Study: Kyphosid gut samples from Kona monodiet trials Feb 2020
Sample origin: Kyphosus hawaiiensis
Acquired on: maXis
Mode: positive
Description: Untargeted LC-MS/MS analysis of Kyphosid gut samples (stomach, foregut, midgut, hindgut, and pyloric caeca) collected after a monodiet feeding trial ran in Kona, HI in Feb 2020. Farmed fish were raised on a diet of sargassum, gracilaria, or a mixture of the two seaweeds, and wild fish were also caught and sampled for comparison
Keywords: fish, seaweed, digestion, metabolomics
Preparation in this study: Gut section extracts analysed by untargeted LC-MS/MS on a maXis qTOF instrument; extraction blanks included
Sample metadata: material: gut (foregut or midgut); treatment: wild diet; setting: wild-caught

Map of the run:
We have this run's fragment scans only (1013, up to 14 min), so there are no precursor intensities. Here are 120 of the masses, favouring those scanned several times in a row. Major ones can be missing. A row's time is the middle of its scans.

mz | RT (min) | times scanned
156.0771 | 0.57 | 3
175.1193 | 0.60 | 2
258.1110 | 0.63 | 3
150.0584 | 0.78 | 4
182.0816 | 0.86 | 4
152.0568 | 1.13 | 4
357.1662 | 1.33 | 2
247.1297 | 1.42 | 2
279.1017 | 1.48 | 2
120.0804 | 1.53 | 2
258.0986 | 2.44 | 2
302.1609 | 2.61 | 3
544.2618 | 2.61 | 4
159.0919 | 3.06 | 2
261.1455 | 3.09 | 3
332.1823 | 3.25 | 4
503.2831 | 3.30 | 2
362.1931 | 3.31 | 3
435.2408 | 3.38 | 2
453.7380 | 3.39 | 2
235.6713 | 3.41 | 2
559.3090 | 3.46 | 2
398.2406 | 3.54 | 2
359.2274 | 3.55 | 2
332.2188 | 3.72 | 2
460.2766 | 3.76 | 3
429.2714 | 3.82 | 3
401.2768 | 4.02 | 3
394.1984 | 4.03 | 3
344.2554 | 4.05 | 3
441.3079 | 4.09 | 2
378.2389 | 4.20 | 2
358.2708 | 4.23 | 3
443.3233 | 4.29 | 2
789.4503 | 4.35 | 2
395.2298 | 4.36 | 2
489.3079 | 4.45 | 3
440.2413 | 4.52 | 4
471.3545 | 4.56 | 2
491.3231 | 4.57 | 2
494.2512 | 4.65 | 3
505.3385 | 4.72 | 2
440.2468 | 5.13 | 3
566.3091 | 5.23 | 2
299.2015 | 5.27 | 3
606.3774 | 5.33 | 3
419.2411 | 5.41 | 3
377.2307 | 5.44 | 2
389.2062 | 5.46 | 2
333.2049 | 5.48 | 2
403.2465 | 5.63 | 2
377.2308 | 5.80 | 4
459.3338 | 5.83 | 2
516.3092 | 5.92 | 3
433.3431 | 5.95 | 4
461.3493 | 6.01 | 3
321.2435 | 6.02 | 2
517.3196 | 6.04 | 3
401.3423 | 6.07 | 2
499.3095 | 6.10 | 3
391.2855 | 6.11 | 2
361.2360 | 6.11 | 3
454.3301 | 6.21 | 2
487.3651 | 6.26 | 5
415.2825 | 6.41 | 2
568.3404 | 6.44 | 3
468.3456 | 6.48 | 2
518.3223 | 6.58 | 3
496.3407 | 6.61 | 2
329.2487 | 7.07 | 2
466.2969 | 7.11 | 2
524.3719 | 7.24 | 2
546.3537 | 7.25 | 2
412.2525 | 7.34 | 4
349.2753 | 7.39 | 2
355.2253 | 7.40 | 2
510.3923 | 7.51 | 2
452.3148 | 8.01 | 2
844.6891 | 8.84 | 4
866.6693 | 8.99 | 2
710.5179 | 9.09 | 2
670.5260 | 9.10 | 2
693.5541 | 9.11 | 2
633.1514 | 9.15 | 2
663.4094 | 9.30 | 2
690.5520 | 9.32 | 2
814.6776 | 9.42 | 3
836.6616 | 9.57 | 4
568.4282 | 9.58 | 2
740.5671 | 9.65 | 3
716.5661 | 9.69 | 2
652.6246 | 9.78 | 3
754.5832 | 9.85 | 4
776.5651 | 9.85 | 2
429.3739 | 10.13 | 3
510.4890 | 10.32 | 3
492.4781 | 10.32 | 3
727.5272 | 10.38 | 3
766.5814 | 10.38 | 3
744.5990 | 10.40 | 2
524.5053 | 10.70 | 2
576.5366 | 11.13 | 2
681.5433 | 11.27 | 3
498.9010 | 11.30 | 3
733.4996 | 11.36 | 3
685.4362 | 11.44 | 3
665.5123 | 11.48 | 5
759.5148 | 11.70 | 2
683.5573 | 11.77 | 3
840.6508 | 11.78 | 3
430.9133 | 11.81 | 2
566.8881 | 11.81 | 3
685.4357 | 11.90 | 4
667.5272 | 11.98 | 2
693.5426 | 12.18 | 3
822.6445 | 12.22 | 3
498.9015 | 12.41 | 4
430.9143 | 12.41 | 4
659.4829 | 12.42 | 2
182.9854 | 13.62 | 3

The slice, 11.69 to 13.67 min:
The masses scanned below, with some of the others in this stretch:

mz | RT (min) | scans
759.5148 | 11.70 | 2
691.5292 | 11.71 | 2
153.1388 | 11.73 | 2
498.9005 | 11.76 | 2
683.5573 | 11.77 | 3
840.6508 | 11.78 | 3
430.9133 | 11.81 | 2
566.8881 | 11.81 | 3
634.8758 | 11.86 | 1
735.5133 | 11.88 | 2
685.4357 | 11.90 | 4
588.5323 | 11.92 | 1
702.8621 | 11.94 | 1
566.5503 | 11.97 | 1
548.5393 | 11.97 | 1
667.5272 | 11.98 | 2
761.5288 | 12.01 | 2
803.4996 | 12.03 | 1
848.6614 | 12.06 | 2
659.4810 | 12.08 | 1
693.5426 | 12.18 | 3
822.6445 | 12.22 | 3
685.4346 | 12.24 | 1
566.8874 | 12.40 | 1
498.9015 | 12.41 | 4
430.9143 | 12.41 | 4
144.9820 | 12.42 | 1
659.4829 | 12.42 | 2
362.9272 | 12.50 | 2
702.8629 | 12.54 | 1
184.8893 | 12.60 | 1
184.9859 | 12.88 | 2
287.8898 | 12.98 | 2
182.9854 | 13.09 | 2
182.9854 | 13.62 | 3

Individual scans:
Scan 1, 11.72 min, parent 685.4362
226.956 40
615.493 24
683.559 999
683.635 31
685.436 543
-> Ion formula probably C42H63NaO4P+. Another ion of the same compound would help confirm this.

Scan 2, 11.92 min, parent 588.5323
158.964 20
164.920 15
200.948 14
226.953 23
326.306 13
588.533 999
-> The ion is C36H71NNaO3+. Another ion of the same compound would help confirm this.

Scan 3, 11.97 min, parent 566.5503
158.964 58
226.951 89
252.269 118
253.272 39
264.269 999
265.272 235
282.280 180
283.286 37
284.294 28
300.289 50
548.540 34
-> ceramide; Cer 18:1;O2/18:0; C36H71NO3; [M+H]+.
Peaks: 252.269 C17H34N+ | 264.269 C18H34N+ | 282.280 C18H36NO+ | 300.289 C18H38NO2+

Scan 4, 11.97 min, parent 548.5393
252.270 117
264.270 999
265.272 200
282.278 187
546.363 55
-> Elutes with scan 3, and together they fit one molecule, C36H71NO3, as [M+H]+ there and [M+H-H2O]+ here. Fragments are those of a ceramide. Mass fits Cer 18:1;O2/18:0, C36H71NO3, as [M+H-H2O]+. Double-bond positions are not determined.
Peaks: 282.278 C18H36NO+

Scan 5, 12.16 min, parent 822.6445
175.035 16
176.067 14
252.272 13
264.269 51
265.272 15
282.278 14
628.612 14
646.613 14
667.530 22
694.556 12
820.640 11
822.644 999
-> Tentatively the lipid HexCer 40:1;O3 (C46H89NO9, [M+Na]+). Confidence 0.61.
Peaks: 264.269 C18H34N+ | 282.278 C18H36NO+ | 667.530 C43H71O5+ | 694.556 C39H77NNaO7+ (C7H12O2 lost)

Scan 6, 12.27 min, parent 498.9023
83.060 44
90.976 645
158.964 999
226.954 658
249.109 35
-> Reads as salt cluster ion. Confidence 0.96.

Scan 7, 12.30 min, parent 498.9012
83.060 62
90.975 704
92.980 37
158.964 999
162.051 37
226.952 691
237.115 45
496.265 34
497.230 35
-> Reads as salt cluster ion. Confidence 0.96.

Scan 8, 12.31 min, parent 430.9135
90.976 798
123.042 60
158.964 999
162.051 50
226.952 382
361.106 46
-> Reads as salt cluster ion. Confidence 0.80.

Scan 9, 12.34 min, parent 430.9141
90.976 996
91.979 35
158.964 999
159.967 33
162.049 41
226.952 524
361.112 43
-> Reads as salt cluster ion. Confidence 0.84.

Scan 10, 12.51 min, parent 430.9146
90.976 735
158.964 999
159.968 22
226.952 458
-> Reads as salt cluster ion. Confidence 0.84.

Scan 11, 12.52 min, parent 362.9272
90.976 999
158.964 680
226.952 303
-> Reads as salt cluster ion. Confidence 0.94.

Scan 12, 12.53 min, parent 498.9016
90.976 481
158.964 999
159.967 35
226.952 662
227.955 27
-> Reads as salt cluster ion. Confidence 0.96.

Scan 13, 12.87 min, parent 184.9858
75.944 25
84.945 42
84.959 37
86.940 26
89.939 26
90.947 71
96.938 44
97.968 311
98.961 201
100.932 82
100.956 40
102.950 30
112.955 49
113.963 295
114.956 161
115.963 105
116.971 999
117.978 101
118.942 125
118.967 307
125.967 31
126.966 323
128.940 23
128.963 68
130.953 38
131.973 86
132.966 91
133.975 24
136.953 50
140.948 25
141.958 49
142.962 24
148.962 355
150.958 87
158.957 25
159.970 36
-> Reads as inorganic or metal-containing ion. Confidence 0.80.

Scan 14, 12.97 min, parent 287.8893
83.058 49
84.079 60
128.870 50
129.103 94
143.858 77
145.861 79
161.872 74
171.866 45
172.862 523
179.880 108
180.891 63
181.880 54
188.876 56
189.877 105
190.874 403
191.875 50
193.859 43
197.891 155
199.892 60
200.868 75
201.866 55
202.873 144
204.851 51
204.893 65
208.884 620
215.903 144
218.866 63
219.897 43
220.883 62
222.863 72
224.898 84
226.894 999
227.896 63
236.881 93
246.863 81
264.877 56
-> Reads as inorganic or metal-containing ion. Confidence 0.80.

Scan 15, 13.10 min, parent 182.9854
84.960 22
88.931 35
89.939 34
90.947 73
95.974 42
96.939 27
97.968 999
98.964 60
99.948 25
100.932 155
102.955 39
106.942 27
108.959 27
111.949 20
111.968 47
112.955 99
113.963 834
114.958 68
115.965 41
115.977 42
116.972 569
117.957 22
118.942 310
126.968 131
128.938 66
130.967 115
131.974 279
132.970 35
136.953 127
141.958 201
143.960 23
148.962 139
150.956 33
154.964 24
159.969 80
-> Reads as inorganic or metal-containing ion. Confidence 0.80.

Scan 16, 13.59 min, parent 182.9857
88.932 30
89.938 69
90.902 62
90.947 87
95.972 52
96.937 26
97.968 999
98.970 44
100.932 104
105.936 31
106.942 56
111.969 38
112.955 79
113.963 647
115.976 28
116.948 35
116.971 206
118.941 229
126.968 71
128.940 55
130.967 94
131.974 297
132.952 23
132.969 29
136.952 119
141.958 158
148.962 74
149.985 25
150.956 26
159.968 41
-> Reads as inorganic or metal-containing ion. Confidence 0.80.

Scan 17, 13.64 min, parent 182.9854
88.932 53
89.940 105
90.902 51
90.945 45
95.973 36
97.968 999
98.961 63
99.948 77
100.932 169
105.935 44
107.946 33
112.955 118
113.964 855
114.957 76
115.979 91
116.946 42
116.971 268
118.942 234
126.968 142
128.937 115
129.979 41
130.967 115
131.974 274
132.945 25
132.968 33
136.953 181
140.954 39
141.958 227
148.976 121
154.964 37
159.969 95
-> Reads as inorganic or metal-containing ion. Confidence 0.80.

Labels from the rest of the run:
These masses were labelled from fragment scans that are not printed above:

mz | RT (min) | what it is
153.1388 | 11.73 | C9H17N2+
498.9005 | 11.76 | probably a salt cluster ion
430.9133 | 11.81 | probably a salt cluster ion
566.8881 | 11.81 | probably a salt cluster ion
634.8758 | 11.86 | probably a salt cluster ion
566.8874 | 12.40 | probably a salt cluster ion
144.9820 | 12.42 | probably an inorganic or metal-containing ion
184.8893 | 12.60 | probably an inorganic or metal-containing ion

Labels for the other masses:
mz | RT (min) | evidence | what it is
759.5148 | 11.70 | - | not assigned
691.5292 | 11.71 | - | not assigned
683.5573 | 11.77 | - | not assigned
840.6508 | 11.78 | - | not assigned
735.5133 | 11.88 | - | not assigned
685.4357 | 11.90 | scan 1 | tentatively C42H63NaO4P+
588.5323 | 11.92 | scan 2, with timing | probably [M+Na]+ of the molecule that gives 566.5503 (Cer 18:1;O2/18:0)
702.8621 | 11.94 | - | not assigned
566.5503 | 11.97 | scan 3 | Cer 18:1;O2/18:0, C36H71NO3 [M+H]+
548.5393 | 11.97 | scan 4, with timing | probably [M+H-H2O]+ of the molecule that gives 566.5503 (Cer 18:1;O2/18:0)
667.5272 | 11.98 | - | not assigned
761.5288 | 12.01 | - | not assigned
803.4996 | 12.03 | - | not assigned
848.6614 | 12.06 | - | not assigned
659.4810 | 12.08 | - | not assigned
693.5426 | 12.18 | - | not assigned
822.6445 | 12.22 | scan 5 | tentatively HexCer 40:1;O3, C46H89NO9 [M+Na]+
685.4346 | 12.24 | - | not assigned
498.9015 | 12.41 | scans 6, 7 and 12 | probably a salt cluster ion
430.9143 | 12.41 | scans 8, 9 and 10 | probably a salt cluster ion
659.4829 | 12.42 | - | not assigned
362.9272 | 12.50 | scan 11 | probably a salt cluster ion
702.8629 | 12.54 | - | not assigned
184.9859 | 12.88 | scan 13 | probably an inorganic or metal-containing ion
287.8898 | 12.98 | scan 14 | probably an inorganic or metal-containing ion
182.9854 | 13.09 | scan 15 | probably an inorganic or metal-containing ion
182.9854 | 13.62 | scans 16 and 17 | probably an inorganic or metal-containing ion

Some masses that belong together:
- At 11.97 min, 3 masses probably come from one molecule, Cer 18:1;O2/18:0 (C36H71NO3): 566.5503 [M+H]+, 588.5323 [M+Na]+ and 548.5393 [M+H-H2O]+.